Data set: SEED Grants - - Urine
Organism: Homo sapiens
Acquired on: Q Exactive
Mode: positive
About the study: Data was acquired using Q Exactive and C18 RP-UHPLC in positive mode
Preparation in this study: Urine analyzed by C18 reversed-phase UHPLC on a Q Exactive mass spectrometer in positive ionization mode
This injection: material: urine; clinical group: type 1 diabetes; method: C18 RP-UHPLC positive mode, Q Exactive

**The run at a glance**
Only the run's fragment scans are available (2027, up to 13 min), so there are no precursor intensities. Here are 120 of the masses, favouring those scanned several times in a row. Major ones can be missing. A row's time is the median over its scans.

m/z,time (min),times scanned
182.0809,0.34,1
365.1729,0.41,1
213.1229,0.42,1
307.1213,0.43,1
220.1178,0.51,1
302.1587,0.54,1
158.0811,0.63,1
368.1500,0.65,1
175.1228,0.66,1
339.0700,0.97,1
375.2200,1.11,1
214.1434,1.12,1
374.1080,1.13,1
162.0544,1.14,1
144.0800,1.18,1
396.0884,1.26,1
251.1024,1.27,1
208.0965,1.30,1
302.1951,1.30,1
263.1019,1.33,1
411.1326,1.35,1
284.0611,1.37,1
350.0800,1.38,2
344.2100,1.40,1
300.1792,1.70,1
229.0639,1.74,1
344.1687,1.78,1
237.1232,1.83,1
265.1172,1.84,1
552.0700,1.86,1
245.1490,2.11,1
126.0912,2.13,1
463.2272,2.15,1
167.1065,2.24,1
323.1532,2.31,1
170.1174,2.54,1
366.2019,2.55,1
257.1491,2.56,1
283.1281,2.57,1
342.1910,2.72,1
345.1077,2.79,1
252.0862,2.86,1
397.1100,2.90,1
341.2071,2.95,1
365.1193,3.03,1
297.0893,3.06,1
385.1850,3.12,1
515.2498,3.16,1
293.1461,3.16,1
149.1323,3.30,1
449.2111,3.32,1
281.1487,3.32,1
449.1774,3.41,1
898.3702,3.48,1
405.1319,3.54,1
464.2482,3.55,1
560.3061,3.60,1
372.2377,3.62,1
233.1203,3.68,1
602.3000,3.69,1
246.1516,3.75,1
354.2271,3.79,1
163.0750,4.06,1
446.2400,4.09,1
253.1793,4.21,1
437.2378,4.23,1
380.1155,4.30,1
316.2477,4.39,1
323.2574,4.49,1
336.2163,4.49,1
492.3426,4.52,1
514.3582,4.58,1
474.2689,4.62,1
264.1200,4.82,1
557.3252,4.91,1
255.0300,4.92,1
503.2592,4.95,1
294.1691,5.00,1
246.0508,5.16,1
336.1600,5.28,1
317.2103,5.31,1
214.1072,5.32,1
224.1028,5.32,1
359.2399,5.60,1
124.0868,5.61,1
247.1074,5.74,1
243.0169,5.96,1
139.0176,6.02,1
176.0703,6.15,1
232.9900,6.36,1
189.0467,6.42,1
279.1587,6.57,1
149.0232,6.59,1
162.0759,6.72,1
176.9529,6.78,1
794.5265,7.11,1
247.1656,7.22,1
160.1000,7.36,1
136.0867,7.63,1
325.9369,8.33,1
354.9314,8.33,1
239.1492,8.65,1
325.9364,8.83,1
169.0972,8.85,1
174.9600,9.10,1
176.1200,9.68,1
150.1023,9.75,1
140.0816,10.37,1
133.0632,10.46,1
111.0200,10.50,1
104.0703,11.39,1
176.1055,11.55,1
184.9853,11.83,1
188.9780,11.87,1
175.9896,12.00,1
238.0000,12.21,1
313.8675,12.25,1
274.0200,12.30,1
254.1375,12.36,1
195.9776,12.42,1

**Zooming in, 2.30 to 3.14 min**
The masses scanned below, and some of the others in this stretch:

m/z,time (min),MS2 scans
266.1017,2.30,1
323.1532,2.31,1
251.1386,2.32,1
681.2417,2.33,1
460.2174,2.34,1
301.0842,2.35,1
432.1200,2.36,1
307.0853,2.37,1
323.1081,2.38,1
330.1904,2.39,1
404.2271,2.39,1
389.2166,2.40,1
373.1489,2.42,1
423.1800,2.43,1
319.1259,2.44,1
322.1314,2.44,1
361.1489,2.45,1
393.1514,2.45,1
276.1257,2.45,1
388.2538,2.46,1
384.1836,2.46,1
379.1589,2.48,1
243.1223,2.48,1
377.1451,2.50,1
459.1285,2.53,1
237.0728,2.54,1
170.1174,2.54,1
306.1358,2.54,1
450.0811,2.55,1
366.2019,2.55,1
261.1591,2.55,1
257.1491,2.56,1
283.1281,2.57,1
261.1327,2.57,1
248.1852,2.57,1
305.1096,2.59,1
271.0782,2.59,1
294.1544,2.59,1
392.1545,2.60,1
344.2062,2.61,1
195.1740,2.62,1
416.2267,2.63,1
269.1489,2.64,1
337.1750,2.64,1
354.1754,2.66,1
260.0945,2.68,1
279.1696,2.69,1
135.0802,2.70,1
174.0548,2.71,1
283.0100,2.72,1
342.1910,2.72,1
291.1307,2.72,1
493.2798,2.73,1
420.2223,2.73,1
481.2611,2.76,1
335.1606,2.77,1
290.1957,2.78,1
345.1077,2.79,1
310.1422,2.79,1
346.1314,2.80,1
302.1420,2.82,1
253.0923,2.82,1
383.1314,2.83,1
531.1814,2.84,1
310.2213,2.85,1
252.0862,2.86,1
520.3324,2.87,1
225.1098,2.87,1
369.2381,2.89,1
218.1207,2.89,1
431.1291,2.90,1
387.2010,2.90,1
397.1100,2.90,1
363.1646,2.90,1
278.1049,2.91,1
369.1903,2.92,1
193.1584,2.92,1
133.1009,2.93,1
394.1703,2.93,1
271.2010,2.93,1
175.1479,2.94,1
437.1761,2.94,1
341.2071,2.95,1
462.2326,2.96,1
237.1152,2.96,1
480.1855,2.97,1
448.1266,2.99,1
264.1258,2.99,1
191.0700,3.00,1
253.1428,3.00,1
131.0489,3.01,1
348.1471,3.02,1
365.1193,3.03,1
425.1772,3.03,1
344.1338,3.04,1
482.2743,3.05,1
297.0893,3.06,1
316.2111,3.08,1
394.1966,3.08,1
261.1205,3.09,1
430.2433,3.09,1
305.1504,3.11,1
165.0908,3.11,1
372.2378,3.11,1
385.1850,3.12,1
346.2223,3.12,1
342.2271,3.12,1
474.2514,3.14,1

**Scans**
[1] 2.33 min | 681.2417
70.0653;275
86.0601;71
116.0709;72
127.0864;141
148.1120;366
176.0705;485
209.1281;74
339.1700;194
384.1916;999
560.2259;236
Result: Small ions: 148.1120 C10H14N+, 116.0709 C5H10NO2+, 86.0601 C4H8NO+, 70.0653 C4H8N+.

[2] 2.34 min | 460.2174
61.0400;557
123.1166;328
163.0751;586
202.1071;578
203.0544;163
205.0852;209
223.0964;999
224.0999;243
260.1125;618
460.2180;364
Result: Small ions: 123.1166 C9H15+.

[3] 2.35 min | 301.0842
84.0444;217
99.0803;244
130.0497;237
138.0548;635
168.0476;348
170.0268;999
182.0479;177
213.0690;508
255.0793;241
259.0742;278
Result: Ion C12H17N2O5S+, likely [M+H]+ of C12H16N2O5S; structure open. (p = 0.81). Likely class: Carboxylic acids and derivatives.
Assigned peaks: 259.0742: C10H15N2O4S+ (loss of C2H2O); 255.0793: C11H15N2O3S+ (loss of CH2O2); 213.0690: C9H13N2O2S+ (loss of C3H4O3); 182.0479: C5H12NO4S+; 170.0268: C7H8NO2S+; 168.0476: C8H10NOS+; 138.0548: C7H8NO2+; 130.0497: C5H8NO3+; 99.0803: C6H11O+; 84.0444: C4H6NO+

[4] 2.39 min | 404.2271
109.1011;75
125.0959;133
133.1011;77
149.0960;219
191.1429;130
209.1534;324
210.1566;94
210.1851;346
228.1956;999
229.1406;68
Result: Tentative formulas, best first: C19H34NO8+ 0.68. The first would be C19H30O8 as [M+NH4]+. If C19H34NO8+: assigned ions: 228.1956 C13H26NO2+, 210.1851 C13H24NO+, 209.1534 C13H21O2+, 191.1429 C13H19O+, 149.0960 C10H13O+, 133.1011 C10H13+, 125.0959 C8H13O+, 109.1011 C8H13+. Precursor loses C6H8O6 to 228.1956.

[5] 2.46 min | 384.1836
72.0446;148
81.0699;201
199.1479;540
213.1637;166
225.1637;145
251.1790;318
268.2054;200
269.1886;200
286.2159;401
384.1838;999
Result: Ion C19H30NO5S+, likely [M+H]+ of C19H29NO5S; structure open. (p = 0.86). Likely class: Steroids and steroid derivatives.
Assigned peaks: 384.1838: precursor; 286.2159: C19H28NO+ (loss of H2O4S); 225.1637: C17H21+; 213.1637: C16H21+; 199.1479: C15H19+; 81.0699: C6H9+; 72.0446: C3H6NO+

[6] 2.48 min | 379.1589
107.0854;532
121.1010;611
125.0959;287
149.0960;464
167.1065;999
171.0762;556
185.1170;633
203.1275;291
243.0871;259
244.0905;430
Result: Precursor loses C6H8O6 to 203.1275. Small ions: 171.0762 C7H11N2O3+, 149.0960 C10H13O+, 121.1010 C9H13+, 107.0854 C8H11+.

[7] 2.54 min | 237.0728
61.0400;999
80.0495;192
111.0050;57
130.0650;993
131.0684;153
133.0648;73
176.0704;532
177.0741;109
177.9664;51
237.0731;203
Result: Ion formula probably C10H14NaO5+. Much of the strong signal is not assigned to this ion.

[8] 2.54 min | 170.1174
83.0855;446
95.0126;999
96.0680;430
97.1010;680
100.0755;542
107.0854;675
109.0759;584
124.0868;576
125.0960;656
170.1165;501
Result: The ion is C9H16NO2+. (p = 0.96).
Assigned peaks: 170.1165: precursor; 125.0960: C8H13O+ (loss of CH3NO); 107.0854: C8H11+ (loss of CH5NO2); 100.0755: C5H10NO+ (loss of C4H6O); 97.1010: C7H13+ (loss of C2H3NO2); 83.0855: C6H11+ (loss of C3H5NO2)

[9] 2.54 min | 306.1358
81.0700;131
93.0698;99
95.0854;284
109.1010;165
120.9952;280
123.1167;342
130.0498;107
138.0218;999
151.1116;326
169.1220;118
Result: Tentative formulas, best first: C13H24NO5S+ 0.85. The first would be C13H23NO5S as [M+H]+. If C13H24NO5S+: assigned ions: 169.1220 C10H17O2+, 151.1116 C10H15O+, 138.0218 C3H8NO3S+, 130.0498 C5H8NO3+, 123.1167 C9H15+, 120.9952 C3H5O3S+, 109.1010 C8H13+, 95.0854 C7H11+, 93.0698 C7H9+, 81.0700 C6H9+.

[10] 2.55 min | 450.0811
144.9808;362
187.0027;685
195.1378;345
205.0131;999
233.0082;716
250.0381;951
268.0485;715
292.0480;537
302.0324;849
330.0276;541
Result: Tentative formulas, best first: C15H20N3O11S+ 0.16.

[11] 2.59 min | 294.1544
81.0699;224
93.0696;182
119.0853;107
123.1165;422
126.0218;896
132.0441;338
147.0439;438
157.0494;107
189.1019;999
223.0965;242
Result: Ion formula probably C12H24NO7+. A better scan would help confirm this. (p = 0.79).
Assigned peaks: 223.0965: C12H15O4+; 157.0494: C7H9O4+; 147.0439: C9H7O2+; 132.0441: C8H6NO+; 123.1165: C9H15+; 119.0853: C9H11+; 93.0696: C7H9+; 81.0699: C6H9+

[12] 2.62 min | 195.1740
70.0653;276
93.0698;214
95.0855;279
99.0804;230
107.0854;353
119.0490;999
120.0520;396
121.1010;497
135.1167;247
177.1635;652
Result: Precursor loses H2O to 177.1635. Small ions: 135.1167 C10H15+, 121.1010 C9H13+, 107.0854 C8H11+, 99.0804 C6H11O+, 95.0855 C7H11+, 93.0698 C7H9+.

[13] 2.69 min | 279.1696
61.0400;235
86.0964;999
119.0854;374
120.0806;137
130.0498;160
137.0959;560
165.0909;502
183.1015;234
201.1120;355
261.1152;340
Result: [M+H]+ of C15H22N2O3; probably H-Leu-Phe-OH, CC(C)CC(N)C(=O)NC(Cc1ccccc1)C(=O)O or a near isomer. (p = 0.76). Likely class: Carboxylic acids and derivatives. A better scan would help confirm this.
Assigned peaks: 183.1015: C10H15O3+ (loss of C5H8N2); 165.0909: C10H13O2+; 137.0959: C9H13O+; 130.0498: C5H8NO3+; 120.0806: C8H10N+; 119.0854: C9H11+; 86.0964: C5H12N+
Chance of each structure for C15H22N2O3 [M+H]+: H-Leu-Phe-OH, CC(C)CC(N)C(=O)NC(Cc1ccccc1)C(=O)O (0.47); H-Ile-Phe, CCC(C)C(N)C(=O)NC(Cc1ccccc1)C(=O)O (0.07); something else (0.46)

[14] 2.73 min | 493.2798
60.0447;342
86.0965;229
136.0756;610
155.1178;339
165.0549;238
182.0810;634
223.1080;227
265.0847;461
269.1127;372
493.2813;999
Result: Ion formula probably C28H37N4O4+. (p = 0.58).
Assigned peaks: 493.2813: precursor; 265.0847: C17H13O3+; 223.1080: C11H15N2O3+; 182.0810: C9H12NO3+; 165.0549: C9H9O3+; 155.1178: C8H15N2O+; 136.0756: C8H10NO+; 86.0965: C5H12N+; 60.0447: C2H6NO+
Chance of each structure for C28H36N4O4 [M+H]+: O=C1C2c3cc(ccc3OC2c2ccc(O)cc2)C2CC(O)=NCCCN1CCCCNCCCN2 (0.43); something else (0.57)

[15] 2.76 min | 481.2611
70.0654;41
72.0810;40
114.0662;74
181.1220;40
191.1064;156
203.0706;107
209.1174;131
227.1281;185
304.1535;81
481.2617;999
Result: Small ions: 72.0810 C4H10N+, 70.0654 C4H8N+.

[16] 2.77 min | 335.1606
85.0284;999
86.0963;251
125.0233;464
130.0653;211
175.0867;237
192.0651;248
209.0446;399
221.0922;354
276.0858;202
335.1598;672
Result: Likely calcium adduct ion: CaC11H27N4O5+. (p = 0.51)

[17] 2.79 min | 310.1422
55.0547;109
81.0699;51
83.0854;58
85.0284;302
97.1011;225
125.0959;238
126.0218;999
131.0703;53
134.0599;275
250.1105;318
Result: Tentative formulas, best first: C11H24N3O5S+ 0.34. Small ions: 131.0703 C6H11O3+, 125.0959 C8H13O+, 97.1011 C7H13+, 85.0284 C4H5O2+, 83.0854 C6H11+, 81.0699 C6H9+, 55.0547 C4H7+.

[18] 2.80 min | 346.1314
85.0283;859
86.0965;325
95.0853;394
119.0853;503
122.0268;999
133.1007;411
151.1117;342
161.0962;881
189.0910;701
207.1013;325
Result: Ion formula probably C15H24NO6S+. (p = 0.57).
Assigned peaks: 207.1013: C12H15O3+; 189.0910: C12H13O2+; 161.0962: C11H13O+; 151.1117: C10H15O+; 133.1007: C10H13+; 122.0268: C3H8NO2S+; 119.0853: C9H11+; 95.0853: C7H11+; 86.0965: C5H12N+; 85.0283: C4H5O2+

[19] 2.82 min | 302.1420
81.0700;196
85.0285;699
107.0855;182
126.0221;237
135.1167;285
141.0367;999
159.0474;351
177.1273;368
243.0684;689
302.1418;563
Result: Ion formula probably C14H24NO4S+. (p = 0.76).
Assigned peaks: 302.1418: precursor; 243.0684: C11H15O4S+ (loss of C3H9N); 177.1273: C12H17O+; 159.0474: C7H11O2S+; 141.0367: C7H9OS+; 135.1167: C10H15+; 126.0221: C2H8NO3S+; 107.0855: C8H11+; 85.0285: C4H5O2+; 81.0700: C6H9+

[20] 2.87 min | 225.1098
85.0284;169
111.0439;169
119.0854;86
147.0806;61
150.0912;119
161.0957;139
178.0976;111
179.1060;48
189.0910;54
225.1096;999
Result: Ion C10H18NaO4+, likely [M+Na]+ of C10H18O4; structure open. This ion alone may not settle the call. (p = 0.86).
Assigned peaks: 225.1096: precursor; 147.0806: C10H11O+; 119.0854: C9H11+; 111.0439: C6H7O2+; 85.0284: C4H5O2+

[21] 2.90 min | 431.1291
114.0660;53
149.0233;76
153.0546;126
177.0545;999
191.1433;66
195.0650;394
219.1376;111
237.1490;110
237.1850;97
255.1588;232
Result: Tentative formulas, best first: C18H27N2O6S2+ 0.21. Small ions: 153.0546 C8H9O3+, 114.0660 C4H8N3O+.

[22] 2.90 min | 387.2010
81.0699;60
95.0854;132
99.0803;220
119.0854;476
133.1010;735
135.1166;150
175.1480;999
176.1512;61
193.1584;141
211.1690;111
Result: Ion C19H31O8+, likely [M+H]+ of C19H30O8; structure open. (p = 0.83).
Assigned peaks: 211.1690: C13H23O2+; 193.1584: C13H21O+; 175.1480: C13H19+; 135.1166: C10H15+; 133.1010: C10H13+; 119.0854: C9H11+; 99.0803: C6H11O+; 95.0854: C7H11+; 81.0699: C6H9+

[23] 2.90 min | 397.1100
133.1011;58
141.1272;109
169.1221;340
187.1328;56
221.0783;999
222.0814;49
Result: Ion C16H22NaO10+, likely [M+Na]+ of C16H22O10; structure open. (p = 0.86).
Assigned peaks: 221.0783: C10H14NaO4+; 187.1328: C10H19O3+; 169.1221: C10H17O2+; 141.1272: C9H17O+; 133.1011: C10H13+

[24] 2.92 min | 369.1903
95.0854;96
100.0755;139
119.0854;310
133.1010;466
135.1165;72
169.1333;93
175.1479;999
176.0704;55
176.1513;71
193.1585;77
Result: Appears at about the same time as scan 22, and together they fit one molecule, C19H30O8, as [M+H]+ there and [M+H-H2O]+ here. So this ion is probably C19H29O7+.
Assigned peaks: 193.1585: C13H21O+; 175.1479: C13H19+; 135.1165: C10H15+; 133.1010: C10H13+; 119.0854: C9H11+; 95.0854: C7H11+

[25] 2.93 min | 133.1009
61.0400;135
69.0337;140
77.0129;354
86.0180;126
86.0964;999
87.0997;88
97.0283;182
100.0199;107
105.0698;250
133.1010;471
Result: Precursor loses C2H4 to 105.0698. Small ions: 105.0698 C8H9+.

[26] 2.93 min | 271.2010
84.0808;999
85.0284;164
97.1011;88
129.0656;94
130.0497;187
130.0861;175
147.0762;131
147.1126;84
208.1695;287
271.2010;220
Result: Ion formula probably C14H27N2O3+. (p = 0.51).
Assigned peaks: 271.2010: precursor; 208.1695: C13H22NO+ (loss of CH5NO2); 147.1126: C6H15N2O2+; 147.0762: C5H11N2O3+; 130.0861: C6H12NO2+; 130.0497: C5H8NO3+; 129.0656: C5H9N2O2+; 97.1011: C7H13+; 85.0284: C4H5O2+; 84.0808: C5H10N+

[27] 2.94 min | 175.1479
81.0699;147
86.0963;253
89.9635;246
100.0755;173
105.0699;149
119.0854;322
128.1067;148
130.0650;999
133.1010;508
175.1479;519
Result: Precursor loses C3H6 to 133.1010, C4H8 to 119.0854. Small ions: 133.1010 C10H13+, 119.0854 C9H11+, 105.0699 C8H9+, 81.0699 C6H9+.

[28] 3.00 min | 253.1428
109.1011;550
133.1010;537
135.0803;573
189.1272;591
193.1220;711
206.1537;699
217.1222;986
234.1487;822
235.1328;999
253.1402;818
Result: Precursor loses H2O to 235.1328, 2 H2O to 217.1222, C2H4O2 to 193.1220, CH2O2 + H2O to 189.1272. Small ions: 135.0803 C9H11O+, 133.1010 C10H13+, 109.1011 C8H13+.

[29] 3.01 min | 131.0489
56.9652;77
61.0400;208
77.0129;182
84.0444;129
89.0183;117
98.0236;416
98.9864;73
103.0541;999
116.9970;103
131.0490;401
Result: The ion is C9H7O+.

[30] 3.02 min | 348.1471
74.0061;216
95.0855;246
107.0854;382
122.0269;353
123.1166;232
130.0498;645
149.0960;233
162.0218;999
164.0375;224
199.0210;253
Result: Ion formula probably C15H26NO6S+. This ion alone may not settle the call. (p = 0.74).
Assigned peaks: 164.0375: C5H10NO3S+; 162.0218: C5H8NO3S+; 149.0960: C10H13O+; 130.0498: C5H8NO3+; 123.1166: C9H15+; 122.0269: C3H8NO2S+; 107.0854: C8H11+; 95.0855: C7H11+; 74.0061: C2H4NS+

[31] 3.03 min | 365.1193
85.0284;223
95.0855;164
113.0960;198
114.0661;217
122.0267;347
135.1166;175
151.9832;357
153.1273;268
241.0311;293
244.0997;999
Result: Ion C14H25N2O5S2+, likely [M+H]+ of C14H24N2O5S2; structure open. (p = 0.77).
Assigned peaks: 244.0997: C11H18NO3S+; 241.0311: C6H13N2O4S2+; 153.1273: C10H17O+; 151.9832: C3H6NO2S2+; 135.1166: C10H15+; 122.0267: C3H8NO2S+; 113.0960: C7H13O+; 95.0855: C7H11+; 85.0284: C4H5O2+

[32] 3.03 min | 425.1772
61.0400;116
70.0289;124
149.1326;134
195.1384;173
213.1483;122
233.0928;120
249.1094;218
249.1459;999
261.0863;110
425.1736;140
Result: Ion formula probably C19H30NaO9+. (p = 0.59).
Assigned peaks: 425.1736: precursor; 249.1459: C13H22NaO3+; 249.1094: C12H18NaO4+; 213.1483: C12H21O3+; 195.1384: C12H19O2+; 149.1326: C11H17+

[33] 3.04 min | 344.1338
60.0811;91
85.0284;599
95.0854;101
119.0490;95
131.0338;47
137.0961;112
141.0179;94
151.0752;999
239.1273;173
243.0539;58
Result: Tentatively 4-vinylguaiacol glucuronide, C=Cc1ccc(OC2OC(C(=O)O)C(O)C(O)C2O)c(OC)c1 or a related isomer (C15H18O8, [M+NH4]+). (p = 0.51). Likely class: Organooxygen compounds.
Assigned peaks: 239.1273: C13H19O4+; 151.0752: C9H11O2+; 141.0179: C6H5O4+; 137.0961: C9H13O+; 131.0338: C5H7O4+; 119.0490: C8H7O+; 95.0854: C7H11+; 85.0284: C4H5O2+
Chance of each structure for C15H18O8 [M+NH4]+: 4-vinylguaiacol glucuronide, C=Cc1ccc(OC2OC(C(=O)O)C(O)C(O)C2O)c(OC)c1 (0.22); something else (0.78)

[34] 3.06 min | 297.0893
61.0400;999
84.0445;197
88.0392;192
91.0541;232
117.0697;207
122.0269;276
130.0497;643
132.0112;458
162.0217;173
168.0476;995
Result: Tentative formulas, best first: C13H17N2O4S+ 0.45. Precursor loses C5H7NO3 to 168.0476. Small ions: 130.0497 C5H8NO3+, 117.0697 C9H9+, 91.0541 C7H7+, 88.0392 C3H6NO2+, 84.0445 C4H6NO+.

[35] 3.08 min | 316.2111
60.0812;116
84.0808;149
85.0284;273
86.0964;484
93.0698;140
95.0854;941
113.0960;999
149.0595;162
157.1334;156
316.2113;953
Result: Ion formula probably C16H30NO5+. (p = 0.78).
Assigned peaks: 316.2113: precursor; 149.0595: C9H9O2+; 113.0960: C7H13O+; 95.0854: C7H11+; 93.0698: C7H9+; 86.0964: C5H12N+; 85.0284: C4H5O2+; 84.0808: C5H10N+; 60.0812: C3H10N+

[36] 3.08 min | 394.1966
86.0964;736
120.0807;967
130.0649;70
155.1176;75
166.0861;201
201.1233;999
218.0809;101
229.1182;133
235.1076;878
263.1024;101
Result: Tentatively Leu-Phe-Asp, CC(C)CC(N)C(=O)NC(Cc1ccccc1)C(=O)NC(CC(=O)O)C(=O)O or a related isomer (C19H27N3O6, [M+H]+). (p = 0.52).
Assigned peaks: 263.1024: C13H15N2O4+; 235.1076: C12H15N2O3+; 229.1182: C10H17N2O4+; 218.0809: C12H12NO3+; 201.1233: C9H17N2O3+; 166.0861: C9H12NO2+; 155.1176: C8H15N2O+; 130.0649: C9H8N+; 120.0807: C8H10N+; 86.0964: C5H12N+

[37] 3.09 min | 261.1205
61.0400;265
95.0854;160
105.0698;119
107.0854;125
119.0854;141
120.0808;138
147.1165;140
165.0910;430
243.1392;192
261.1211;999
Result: Small ions: 120.0808 C8H10N+, 119.0854 C9H11+, 107.0854 C8H11+, 105.0698 C8H9+, 95.0854 C7H11+.

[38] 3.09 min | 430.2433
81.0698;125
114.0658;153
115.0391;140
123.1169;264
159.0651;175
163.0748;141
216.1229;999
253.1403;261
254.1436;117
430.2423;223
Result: Likely COC(=O)CCC(=O)OCCN1C(C)(C)CC(OC(=O)CCC(=O)OC)CC1(C)C (C21H35NO8, [M+H]+). A better scan would help confirm this. (p = 0.72).
Assigned peaks: 430.2423: precursor; 216.1229: C10H18NO4+; 163.0748: C10H11O2+; 159.0651: C7H11O4+; 123.1169: C9H15+; 115.0391: C5H7O3+; 81.0698: C6H9+
Chance of each structure for C21H35NO8 [M+H]+: COC(=O)CCC(=O)OCCN1C(C)(C)CC(OC(=O)CCC(=O)OC)CC1(C)C (0.72); something else (0.28)

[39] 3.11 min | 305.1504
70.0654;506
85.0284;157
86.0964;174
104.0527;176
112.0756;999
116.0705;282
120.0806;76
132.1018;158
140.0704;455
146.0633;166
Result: Ion C16H21N2O4+, likely [M+H]+ of C16H20N2O4; structure open. (p = 0.82). Likely class: Carboxylic acids and derivatives. A better scan would help confirm this.
Assigned peaks: 140.0704: C7H10NO2+; 132.1018: C6H14NO2+; 120.0806: C8H10N+; 116.0705: C5H10NO2+; 112.0756: C6H10NO+; 86.0964: C5H12N+; 85.0284: C4H5O2+; 70.0654: C4H8N+
Chance of each structure for C16H20N2O4 [M+H]+: CC(=O)N1CCCC1C(=O)NC(Cc1ccccc1)C(=O)O (0.15); CC(=O)NC(Cc1ccccc1)C(=O)N1CCCC1C(=O)O (0.04); something else (0.81)

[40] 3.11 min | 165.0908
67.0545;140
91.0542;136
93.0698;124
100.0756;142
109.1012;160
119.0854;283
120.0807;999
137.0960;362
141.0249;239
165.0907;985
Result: Precursor loses CO to 137.0960, CH2O2 to 119.0854. Small ions: 137.0960 C9H13O+, 120.0807 C8H10N+, 119.0854 C9H11+, 109.1012 C8H13+, 93.0698 C7H9+, 91.0542 C7H7+, 67.0545 C5H7+.

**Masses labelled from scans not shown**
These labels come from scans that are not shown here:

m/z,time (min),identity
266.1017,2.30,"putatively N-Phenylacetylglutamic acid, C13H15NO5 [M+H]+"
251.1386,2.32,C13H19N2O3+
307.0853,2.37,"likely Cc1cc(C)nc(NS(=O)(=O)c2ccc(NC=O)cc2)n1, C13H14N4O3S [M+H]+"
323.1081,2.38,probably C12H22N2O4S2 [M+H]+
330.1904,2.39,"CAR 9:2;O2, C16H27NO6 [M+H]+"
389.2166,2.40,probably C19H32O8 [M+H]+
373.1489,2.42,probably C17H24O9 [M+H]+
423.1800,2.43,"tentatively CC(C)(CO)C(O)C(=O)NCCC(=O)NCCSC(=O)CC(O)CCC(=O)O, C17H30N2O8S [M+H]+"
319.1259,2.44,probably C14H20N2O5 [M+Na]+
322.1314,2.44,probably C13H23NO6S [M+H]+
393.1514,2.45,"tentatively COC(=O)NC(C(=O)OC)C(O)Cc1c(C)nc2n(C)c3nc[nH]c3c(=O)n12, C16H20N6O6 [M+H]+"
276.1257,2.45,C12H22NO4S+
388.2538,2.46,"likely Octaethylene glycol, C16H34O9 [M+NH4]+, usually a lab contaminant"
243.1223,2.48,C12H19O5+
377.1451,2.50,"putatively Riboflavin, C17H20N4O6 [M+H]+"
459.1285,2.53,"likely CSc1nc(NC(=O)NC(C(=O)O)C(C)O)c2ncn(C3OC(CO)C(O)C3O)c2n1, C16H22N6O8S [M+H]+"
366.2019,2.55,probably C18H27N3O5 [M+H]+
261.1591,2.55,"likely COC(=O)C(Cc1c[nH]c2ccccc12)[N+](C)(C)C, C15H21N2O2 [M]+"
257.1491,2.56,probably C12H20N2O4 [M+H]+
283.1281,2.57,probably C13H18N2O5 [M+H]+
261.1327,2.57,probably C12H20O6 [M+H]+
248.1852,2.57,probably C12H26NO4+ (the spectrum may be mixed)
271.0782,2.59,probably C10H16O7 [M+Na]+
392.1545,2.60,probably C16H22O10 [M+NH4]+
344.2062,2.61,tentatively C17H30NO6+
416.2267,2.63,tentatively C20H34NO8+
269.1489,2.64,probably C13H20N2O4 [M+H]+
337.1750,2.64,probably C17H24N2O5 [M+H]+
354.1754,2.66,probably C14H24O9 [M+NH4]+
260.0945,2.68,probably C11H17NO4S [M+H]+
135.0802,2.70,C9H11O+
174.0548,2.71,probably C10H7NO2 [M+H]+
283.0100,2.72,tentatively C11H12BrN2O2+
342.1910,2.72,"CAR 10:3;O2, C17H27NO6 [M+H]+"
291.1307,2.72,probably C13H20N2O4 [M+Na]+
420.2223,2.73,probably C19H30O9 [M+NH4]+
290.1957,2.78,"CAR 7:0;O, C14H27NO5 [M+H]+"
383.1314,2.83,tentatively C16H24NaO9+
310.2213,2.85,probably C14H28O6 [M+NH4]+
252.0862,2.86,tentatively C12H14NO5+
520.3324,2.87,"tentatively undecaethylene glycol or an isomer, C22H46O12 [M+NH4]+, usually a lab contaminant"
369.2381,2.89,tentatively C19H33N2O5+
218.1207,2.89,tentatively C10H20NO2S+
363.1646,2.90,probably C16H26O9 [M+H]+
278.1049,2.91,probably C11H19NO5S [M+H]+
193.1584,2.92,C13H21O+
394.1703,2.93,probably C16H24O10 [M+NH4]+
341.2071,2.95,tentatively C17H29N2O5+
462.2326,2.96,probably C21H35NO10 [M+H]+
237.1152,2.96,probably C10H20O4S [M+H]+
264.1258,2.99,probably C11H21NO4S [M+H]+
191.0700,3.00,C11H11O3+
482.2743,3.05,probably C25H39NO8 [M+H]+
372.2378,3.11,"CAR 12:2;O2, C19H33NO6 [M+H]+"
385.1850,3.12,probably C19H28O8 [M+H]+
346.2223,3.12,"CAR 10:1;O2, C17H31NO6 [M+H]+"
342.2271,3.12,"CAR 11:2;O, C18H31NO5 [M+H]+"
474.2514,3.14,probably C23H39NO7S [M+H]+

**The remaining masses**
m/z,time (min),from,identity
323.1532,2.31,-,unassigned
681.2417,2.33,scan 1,unassigned
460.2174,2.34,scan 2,unassigned
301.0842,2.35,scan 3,probably C12H16N2O5S [M+H]+
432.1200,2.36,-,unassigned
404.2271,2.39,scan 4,unassigned
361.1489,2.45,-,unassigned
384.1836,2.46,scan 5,probably C19H29NO5S [M+H]+
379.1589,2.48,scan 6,unassigned
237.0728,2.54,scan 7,tentatively C10H14NaO5+ (the spectrum may be mixed)
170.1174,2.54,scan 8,C9H16NO2+
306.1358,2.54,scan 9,unassigned
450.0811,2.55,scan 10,unassigned
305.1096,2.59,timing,probably [M+Na]+ of the molecule that gives 283.1281 (C13H18N2O5)
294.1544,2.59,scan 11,tentatively C12H24NO7+
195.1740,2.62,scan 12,unassigned
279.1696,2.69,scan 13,"likely H-Leu-Phe-OH or an isomer, C15H22N2O3 [M+H]+"
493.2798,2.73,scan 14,tentatively C28H37N4O4+
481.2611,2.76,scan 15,unassigned
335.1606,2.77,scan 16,probably a calcium adduct ion
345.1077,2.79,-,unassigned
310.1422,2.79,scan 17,unassigned
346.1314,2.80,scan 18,tentatively C15H24NO6S+
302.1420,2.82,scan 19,tentatively C14H24NO4S+
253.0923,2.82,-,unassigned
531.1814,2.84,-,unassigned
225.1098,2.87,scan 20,probably C10H18O4 [M+Na]+
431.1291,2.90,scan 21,unassigned
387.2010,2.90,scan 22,probably C19H30O8 [M+H]+
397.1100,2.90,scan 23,probably C16H22O10 [M+Na]+
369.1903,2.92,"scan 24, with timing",probably [M+H-H2O]+ of the molecule that gives 387.2010 (C19H30O8)
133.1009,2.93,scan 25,unassigned
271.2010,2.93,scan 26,tentatively C14H27N2O3+
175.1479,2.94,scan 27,unassigned
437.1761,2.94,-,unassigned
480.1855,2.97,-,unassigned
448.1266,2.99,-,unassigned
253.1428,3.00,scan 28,unassigned
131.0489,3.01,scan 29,probably C9H7O+
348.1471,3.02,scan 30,tentatively C15H26NO6S+
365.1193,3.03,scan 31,probably C14H24N2O5S2 [M+H]+
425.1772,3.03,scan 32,tentatively C19H30NaO9+
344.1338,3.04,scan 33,"tentatively 4-vinylguaiacol glucuronide or an isomer, C15H18O8 [M+NH4]+"
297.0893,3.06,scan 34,unassigned
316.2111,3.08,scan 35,tentatively C16H30NO5+
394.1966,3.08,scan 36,"tentatively Leu-Phe-Asp or an isomer, C19H27N3O6 [M+H]+"
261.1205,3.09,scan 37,unassigned
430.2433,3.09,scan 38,"likely COC(=O)CCC(=O)OCCN1C(C)(C)CC(OC(=O)CCC(=O)OC)CC1(C)C, C21H35NO8 [M+H]+, usually a lab contaminant"
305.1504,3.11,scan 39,probably C16H20N2O4 [M+H]+
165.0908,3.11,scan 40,unassigned

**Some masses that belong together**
- At 2.57 min, 2 masses probably come from one molecule, C13H18N2O5: 283.1281 [M+H]+ and 305.1096 [M+Na]+.
- At 2.90 min, 2 masses probably come from one molecule, C19H30O8: 387.2010 [M+H]+ and 369.1903 [M+H-H2O]+.